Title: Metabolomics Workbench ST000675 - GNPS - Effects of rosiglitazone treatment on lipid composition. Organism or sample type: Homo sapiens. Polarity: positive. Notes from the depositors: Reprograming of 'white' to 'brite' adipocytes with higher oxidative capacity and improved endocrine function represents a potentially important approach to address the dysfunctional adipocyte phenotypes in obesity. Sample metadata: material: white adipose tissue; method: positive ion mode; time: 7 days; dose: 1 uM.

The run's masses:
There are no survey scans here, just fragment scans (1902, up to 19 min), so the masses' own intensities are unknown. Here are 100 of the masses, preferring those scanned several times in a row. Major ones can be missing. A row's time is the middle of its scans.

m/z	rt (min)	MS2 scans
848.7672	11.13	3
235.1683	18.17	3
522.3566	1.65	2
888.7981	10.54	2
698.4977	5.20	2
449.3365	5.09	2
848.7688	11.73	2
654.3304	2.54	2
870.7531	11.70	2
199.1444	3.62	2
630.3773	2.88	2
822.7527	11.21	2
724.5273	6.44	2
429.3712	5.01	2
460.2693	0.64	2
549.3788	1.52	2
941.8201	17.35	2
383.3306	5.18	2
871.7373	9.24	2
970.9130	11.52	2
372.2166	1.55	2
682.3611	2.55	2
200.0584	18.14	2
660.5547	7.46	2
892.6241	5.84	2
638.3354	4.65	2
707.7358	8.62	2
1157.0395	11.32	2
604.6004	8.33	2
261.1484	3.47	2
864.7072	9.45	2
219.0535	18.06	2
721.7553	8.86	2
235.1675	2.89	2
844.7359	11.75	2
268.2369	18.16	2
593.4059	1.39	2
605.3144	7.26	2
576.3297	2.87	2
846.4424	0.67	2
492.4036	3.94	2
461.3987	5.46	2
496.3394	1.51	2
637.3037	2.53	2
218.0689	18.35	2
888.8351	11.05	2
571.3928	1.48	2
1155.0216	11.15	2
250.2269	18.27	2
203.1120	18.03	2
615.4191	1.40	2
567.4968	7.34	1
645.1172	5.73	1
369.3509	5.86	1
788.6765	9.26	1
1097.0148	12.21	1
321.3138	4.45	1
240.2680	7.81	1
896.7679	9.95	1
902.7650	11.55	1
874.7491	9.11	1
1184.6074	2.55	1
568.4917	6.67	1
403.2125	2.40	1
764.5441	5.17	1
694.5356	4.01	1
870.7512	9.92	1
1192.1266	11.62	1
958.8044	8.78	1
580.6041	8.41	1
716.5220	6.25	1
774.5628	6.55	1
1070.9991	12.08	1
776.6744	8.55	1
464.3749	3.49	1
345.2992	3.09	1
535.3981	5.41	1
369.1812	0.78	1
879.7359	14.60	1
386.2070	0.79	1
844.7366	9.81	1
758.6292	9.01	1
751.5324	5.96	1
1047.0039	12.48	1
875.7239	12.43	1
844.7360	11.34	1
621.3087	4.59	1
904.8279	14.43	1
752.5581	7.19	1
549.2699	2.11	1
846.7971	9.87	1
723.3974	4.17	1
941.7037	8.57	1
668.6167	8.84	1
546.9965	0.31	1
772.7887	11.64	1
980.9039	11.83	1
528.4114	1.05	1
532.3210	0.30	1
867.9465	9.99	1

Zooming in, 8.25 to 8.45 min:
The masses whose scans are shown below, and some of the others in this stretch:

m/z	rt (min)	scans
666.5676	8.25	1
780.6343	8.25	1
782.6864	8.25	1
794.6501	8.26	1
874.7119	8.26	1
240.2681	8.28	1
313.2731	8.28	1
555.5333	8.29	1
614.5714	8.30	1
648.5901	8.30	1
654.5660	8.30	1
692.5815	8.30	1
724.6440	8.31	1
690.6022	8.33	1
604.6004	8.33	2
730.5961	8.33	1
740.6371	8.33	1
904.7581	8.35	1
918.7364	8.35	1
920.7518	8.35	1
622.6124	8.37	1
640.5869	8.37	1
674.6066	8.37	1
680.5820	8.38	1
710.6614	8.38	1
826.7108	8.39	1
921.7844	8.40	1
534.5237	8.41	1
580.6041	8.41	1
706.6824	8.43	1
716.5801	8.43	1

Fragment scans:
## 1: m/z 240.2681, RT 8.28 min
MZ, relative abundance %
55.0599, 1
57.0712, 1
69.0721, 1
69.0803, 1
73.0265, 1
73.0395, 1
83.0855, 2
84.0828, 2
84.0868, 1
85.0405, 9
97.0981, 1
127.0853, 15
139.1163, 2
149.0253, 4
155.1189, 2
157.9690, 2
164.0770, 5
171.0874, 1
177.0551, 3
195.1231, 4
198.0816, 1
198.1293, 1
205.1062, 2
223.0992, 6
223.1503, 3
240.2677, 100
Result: Ion formula probably C16H34N+. The call may need more than this one scan.

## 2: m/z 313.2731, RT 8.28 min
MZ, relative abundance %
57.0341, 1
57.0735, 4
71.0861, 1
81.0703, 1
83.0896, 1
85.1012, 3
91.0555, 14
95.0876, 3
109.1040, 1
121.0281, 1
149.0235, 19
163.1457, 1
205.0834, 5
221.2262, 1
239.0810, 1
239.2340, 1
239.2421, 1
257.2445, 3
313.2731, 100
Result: Ion formula C19H37O3+; adduct and structure open. Possibly formed in the source.

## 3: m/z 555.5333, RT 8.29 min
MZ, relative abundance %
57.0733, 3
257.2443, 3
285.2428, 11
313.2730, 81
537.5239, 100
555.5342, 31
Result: Ion formula C35H71O4+; adduct and structure open.
Peak assignments: 285.2428 C17H33O3+ | 313.2730 C19H37O3+ | 537.5239 C35H69O3+ (H2O lost) | 555.5342 C35H71O4+ (precursor)

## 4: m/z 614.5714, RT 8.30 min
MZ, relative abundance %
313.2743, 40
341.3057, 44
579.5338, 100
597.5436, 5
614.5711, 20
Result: [M+NH4]+ of DG 16:0_18:0, C37H72O5 (rule-based lipid annotation).
Peak assignments: 313.2743 C19H37O3+ | 341.3057 C21H41O3+ | 579.5338 C37H71O4+ (H2O + NH3 lost) | 597.5436 C37H73O5+ (NH3 lost) | 614.5711 C37H76NO5+ (precursor)

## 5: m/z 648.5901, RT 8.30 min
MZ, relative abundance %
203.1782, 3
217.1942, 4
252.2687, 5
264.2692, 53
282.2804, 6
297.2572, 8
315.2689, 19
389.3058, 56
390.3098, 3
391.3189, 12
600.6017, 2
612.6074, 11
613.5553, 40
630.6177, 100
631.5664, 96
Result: Ion formula C41H78NO4+; adduct and structure open. Class: Glycerolipids.
Peak assignments: 217.1942 C16H25+ | 252.2687 C17H34N+ | 264.2692 C18H34N+ | 282.2804 C18H36NO+ | 297.2572 C22H33+ | 315.2689 C22H35O+ | 391.3189 C25H43O3+ | 613.5553 C41H73O3+ (H2O + NH3 lost) | 631.5664 C41H75O4+ (NH3 lost)

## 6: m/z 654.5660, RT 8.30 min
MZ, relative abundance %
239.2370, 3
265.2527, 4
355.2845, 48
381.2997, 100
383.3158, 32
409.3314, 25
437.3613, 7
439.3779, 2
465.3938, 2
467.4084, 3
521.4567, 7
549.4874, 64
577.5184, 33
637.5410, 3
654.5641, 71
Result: Level 3: TG 36:1 | C39H72O6 | [M+NH4]+. Only the total of carbons and double bonds is known.
Peak assignments: 355.2845 C21H39O4+ | 381.2997 C23H41O4+ | 383.3158 C23H43O4+ | 409.3314 C25H45O4+ | 437.3613 C27H49O4+ | 521.4567 C33H61O4+ | 549.4874 C35H65O4+ | 577.5184 C37H69O4+ (C2H7NO2 lost) | 654.5641 C39H76NO6+ (precursor)

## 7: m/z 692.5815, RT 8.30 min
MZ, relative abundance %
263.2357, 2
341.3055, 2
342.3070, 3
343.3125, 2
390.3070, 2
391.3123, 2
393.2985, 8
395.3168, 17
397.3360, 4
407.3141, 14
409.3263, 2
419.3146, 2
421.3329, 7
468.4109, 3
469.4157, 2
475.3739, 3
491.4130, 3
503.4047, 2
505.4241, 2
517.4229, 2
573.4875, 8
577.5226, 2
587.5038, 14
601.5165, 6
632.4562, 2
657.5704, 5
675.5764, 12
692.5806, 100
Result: Ion formula C42H78NO6+; adduct and structure open.
Peak assignments: 263.2357 C18H31O+ | 341.3055 C21H41O3+ | 393.2985 C24H41O4+ | 395.3168 C24H43O4+ | 407.3141 C25H43O4+ | 419.3146 C26H43O4+ | 421.3329 C26H45O4+ | 491.4130 C31H55O4+ | 505.4241 C32H57O4+ | 517.4229 C33H57O4+ | 573.4875 C37H65O4+ | 577.5226 C37H69O4+ | 587.5038 C38H67O4+ | 601.5165 C39H69O4+ (C3H9NO2 lost) | 657.5704 C42H75NO4+• | 675.5764 C42H77NO5+• | 692.5806 C42H78NO6+ (precursor)

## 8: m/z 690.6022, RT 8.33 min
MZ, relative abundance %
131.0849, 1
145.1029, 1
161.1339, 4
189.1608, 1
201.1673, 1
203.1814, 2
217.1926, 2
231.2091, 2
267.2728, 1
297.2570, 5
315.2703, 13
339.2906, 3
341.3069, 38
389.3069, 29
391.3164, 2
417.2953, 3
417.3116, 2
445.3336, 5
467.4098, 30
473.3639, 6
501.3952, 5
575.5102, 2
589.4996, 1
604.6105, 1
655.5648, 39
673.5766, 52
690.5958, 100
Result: The fragments point to diacylglycerol: DG 18:0_22:4, C43H76O5, [M+NH4]+.
Peak assignments: 161.1339 C12H17+ | 297.2570 C22H33+ | 315.2703 C22H35O+ | 339.2906 C21H39O3+ | 341.3069 C21H41O3+ | 389.3069 C25H41O3+ | 467.4098 C29H55O4+ | 655.5648 C43H75O4+ (H2O + NH3 lost) | 673.5766 C43H77O5+ (NH3 lost)

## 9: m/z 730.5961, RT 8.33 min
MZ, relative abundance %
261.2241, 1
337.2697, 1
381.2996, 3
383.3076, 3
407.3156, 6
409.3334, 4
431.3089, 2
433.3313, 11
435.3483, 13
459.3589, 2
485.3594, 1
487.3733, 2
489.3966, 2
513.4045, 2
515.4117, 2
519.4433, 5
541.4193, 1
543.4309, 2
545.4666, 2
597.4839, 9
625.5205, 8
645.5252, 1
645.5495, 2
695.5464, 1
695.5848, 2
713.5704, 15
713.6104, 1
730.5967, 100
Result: [M+NH4]+ of TG 42:5, C45H76O6 (rule-based lipid annotation).
Peak assignments: 381.2996 C23H41O4+ | 407.3156 C25H43O4+ | 409.3334 C25H45O4+ | 433.3313 C27H45O4+ | 435.3483 C27H47O4+ | 489.3966 C31H53O4+ | 515.4117 C33H55O4+ | 519.4433 C33H59O4+ | 543.4309 C34H57NO4+• | 625.5205 C41H69O4+ | 645.5252 C44H69O3+ | 695.5848 C45H77NO4+• | 713.5704 C45H77O6+ (NH3 lost) | 730.5967 C45H80NO6+ (precursor)

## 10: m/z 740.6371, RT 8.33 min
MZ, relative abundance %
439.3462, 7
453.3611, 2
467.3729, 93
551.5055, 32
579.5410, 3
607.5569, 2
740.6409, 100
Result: Ion formula probably C44H86NO7+.
Peak assignments: 467.3729 C28H51O5+ | 551.5055 C35H67O4+ | 740.6409 C44H86NO7+ (precursor)

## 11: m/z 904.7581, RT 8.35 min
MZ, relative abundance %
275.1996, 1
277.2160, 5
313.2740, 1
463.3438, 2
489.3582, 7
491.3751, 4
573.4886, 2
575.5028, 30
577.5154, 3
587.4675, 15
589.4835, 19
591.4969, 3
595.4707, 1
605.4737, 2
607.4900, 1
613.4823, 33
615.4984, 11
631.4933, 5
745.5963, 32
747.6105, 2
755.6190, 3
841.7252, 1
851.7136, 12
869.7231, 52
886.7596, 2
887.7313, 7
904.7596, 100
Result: C55H102NO8+; most likely C55H98O8 as [M+NH4]+. No structure assigned.
Peak assignments: 277.2160 C18H29O2+ | 489.3582 C30H49O5+ | 491.3751 C30H51O5+ | 575.5028 C37H67O4+ | 587.4675 C37H63O5+ | 589.4835 C37H65O5+ | 591.4969 C37H67O5+ | 615.4984 C39H67O5+ | 631.4933 C39H67O6+ | 745.5963 C46H81O7+ | 851.7136 C55H95O6+ (2 H2O + NH3 lost) | 869.7231 C55H97O7+ (H2O + NH3 lost) | 887.7313 C55H99O8+ (NH3 lost) | 904.7596 C55H102NO8+ (precursor)

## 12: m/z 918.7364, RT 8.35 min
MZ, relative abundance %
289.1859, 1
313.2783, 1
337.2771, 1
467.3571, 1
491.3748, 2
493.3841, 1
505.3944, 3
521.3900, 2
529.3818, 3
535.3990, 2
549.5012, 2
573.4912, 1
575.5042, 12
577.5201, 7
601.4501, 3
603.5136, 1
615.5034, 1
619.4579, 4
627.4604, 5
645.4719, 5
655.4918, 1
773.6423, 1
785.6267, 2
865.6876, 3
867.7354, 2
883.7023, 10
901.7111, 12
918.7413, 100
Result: Ion formula probably C55H100NO9+. This ion alone may not settle the call.
Peak assignments: 313.2783 C22H35N+• | 467.3571 C24H51O8+ | 491.3748 C30H51O5+ | 493.3841 C37H49+ | 535.3990 C32H55O6+ | 549.5012 C39H65O+ | 573.4912 C37H65O4+ | 575.5042 C37H67O4+ | 577.5201 C37H69O4+ | 601.4501 C37H61O6+ | 615.5034 C39H67O5+ | 619.4579 C37H63O7+ | 645.4719 C39H65O7+ | 773.6423 C52H85O4+ | 785.6267 C49H85O7+ | 865.6876 C55H93O7+ (2 H2O + NH3 lost) | 883.7023 C55H95O8+ (H2O + NH3 lost) | 901.7111 C55H97O9+ (NH3 lost) | 918.7413 C55H100NO9+ (precursor)

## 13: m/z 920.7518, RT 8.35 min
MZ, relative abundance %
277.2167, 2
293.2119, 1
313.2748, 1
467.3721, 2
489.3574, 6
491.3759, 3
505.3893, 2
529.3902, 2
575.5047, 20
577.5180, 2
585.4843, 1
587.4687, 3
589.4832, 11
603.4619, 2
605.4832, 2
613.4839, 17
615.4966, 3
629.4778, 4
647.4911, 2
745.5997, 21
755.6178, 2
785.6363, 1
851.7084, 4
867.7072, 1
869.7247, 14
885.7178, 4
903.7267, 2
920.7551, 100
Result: Ion formula probably C55H102NO9+.
Peak assignments: 277.2167 C18H29O2+ | 293.2119 C18H29O3+ | 313.2748 C19H37O3+ | 467.3721 C28H51O5+ | 489.3574 C30H49O5+ | 491.3759 C30H51O5+ | 505.3893 C31H53O5+ | 575.5047 C37H67O4+ | 577.5180 C37H69O4+ | 587.4687 C37H63O5+ | 589.4832 C37H65O5+ | 603.4619 C37H63O6+ | 605.4832 C37H65O6+ | 615.4966 C39H67O5+ | 647.4911 C39H67O7+ | 745.5997 C46H81O7+ | 867.7072 C55H95O7+ (2 H2O + NH3 lost) | 885.7178 C55H97O8+ (H2O + NH3 lost) | 903.7267 C55H99O9+ (NH3 lost) | 920.7551 C55H102NO9+ (precursor)

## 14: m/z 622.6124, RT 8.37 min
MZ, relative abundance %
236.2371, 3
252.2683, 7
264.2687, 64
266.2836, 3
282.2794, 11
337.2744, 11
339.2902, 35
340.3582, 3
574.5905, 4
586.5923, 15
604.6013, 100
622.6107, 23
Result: Fragments are those of a ceramide. Mass fits Cer 18:1;O2/22:0, C40H79NO3, as [M+H]+. Double-bond positions are not determined.
Peak assignments: 252.2683 C17H34N+ | 264.2687 C18H34N+ | 282.2794 C18H36NO+ | 337.2744 C21H37O3+ | 339.2902 C21H39O3+ | 574.5905 C39H76NO+ (CH4O2 lost) | 586.5923 C40H76NO+ (2 H2O lost) | 604.6013 C40H78NO2+ (H2O lost) | 622.6107 C40H80NO3+ (precursor)

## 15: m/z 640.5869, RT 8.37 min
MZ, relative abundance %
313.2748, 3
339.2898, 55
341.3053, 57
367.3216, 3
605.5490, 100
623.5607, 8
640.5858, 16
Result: Lipid: DG 18:0_18:1 (C39H74O5, [M+NH4]+).
Peak assignments: 339.2898 C21H39O3+ | 341.3053 C21H41O3+ | 605.5490 C39H73O4+ (H2O + NH3 lost) | 623.5607 C39H75O5+ (NH3 lost) | 640.5858 C39H78NO5+ (precursor)

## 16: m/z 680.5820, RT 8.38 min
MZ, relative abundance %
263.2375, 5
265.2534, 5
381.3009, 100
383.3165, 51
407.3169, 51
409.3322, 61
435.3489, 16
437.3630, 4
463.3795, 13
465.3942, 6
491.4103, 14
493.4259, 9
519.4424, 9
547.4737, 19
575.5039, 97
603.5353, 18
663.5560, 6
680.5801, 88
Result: Level 3: TG 38:2 | C41H74O6 | [M+NH4]+.
Peak assignments: 263.2375 C18H31O+ | 265.2534 C18H33O+ | 381.3009 C23H41O4+ | 383.3165 C23H43O4+ | 407.3169 C25H43O4+ | 409.3322 C25H45O4+ | 435.3489 C27H47O4+ | 437.3630 C27H49O4+ | 463.3795 C29H51O4+ | 465.3942 C29H53O4+ | 491.4103 C31H55O4+ | 493.4259 C31H57O4+ | 519.4424 C33H59O4+ | 547.4737 C35H63O4+ | 575.5039 C37H67O4+ | 603.5353 C39H71O4+ (C2H7NO2 lost) | 663.5560 C41H75O6+ (NH3 lost) | 680.5801 C41H78NO6+ (precursor)

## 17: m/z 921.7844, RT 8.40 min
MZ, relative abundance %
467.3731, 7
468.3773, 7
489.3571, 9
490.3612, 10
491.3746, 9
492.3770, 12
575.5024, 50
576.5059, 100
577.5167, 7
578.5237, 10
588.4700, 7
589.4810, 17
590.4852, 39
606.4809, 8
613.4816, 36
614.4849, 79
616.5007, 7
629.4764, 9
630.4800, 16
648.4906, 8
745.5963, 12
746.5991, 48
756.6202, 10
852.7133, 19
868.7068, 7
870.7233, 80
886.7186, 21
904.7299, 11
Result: Ion formula C55H105N2O8+; adduct and structure open. This ion alone may not settle the call.
Peak assignments: 491.3746 C30H51O5+ | 613.4816 C34H65N2O7+ | 629.4764 C34H65N2O8+ | 852.7133 C50H96N2O8+•

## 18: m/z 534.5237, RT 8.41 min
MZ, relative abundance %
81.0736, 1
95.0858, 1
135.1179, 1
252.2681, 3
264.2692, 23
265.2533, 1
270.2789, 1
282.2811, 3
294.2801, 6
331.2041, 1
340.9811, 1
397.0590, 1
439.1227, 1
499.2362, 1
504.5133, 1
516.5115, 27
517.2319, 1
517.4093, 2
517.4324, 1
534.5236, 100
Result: Lipid: Cer 18:1;O2/17:0 (C35H69NO3, [M+H-H2O]+). Double-bond positions are not determined.
Peak assignments: 252.2681 C17H34N+ | 264.2692 C18H34N+ | 265.2533 C18H33O+ | 270.2789 C17H36NO+ | 282.2811 C18H36NO+ | 294.2801 C19H36NO+ | 516.5115 C35H66NO+ (H2O lost) | 534.5236 C35H68NO2+ (precursor)

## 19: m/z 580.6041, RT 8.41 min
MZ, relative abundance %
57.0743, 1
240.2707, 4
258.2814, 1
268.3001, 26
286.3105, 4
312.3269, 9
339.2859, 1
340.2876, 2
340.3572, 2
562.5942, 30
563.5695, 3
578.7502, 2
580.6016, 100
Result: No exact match. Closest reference: Cer 38:0;O2 ([M+H]+ 596.5976), shifted by -15.9949 (-O). So [M+H]+ of C38H77NO2. The link is tentative.
Peak assignments: 240.2707 C16H34N+ | 268.3001 C18H38N+ | 286.3105 C18H40NO+ | 312.3269 C20H42NO+ | 340.3572 C22H46NO+ | 562.5942 C38H76NO+ (H2O lost) | 580.6016 C38H78NO2+ (precursor)

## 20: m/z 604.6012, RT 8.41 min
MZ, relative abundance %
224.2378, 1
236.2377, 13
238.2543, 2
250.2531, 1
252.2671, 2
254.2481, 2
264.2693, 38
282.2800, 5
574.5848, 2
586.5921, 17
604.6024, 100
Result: Comes out with scan 14, and together they fit one molecule, C40H79NO3, as [M+H]+ there and [M+H-H2O]+ here. The ion is then C40H78NO2+.
Peak assignments: 236.2377 C16H30N+ | 238.2543 C16H32N+ | 254.2481 C16H32NO+ | 264.2693 C18H34N+ | 282.2800 C18H36NO+ | 586.5921 C40H76NO+ (H2O lost) | 604.6024 C40H78NO2+ (precursor)

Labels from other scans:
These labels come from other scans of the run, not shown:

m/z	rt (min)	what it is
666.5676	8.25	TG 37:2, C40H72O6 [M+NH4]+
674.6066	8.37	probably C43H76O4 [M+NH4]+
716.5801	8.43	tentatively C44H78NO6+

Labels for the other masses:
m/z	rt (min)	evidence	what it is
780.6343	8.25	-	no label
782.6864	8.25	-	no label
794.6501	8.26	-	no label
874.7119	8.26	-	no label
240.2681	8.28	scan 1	tentatively C16H34N+
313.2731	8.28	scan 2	probably C19H37O3+
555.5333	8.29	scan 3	C35H71O4+
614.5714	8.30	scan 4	DG 16:0_18:0, C37H72O5 [M+NH4]+
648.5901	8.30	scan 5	C41H78NO4+
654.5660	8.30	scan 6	TG 36:1, C39H72O6 [M+NH4]+
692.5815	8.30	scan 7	C42H78NO6+
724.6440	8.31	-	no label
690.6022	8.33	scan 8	DG 18:0_22:4, C43H76O5 [M+NH4]+
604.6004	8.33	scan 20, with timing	probably [M+H-H2O]+ of the molecule that gives 622.6124 (Cer 18:1;O2/22:0)
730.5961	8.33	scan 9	TG 42:5, C45H76O6 [M+NH4]+
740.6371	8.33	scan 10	tentatively C44H86NO7+
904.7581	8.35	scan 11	probably C55H98O8 [M+NH4]+
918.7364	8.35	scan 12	tentatively C55H100NO9+
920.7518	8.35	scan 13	tentatively C55H102NO9+
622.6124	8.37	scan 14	Cer 18:1;O2/22:0, C40H79NO3 [M+H]+
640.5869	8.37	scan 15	DG 18:0_18:1, C39H74O5 [M+NH4]+
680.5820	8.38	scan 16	TG 38:2, C41H74O6 [M+NH4]+
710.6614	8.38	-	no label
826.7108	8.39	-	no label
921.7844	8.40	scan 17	probably C55H105N2O8+
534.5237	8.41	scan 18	Cer 18:1;O2/17:0, C35H69NO3 [M+H-H2O]+
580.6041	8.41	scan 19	probably C38H77NO2 [M+H]+
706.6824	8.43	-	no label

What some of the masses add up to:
- At 8.37 min, 2 masses probably come from one molecule, Cer 18:1;O2/22:0 (C40H79NO3): 622.6124 [M+H]+ and 604.6004 [M+H-H2O]+.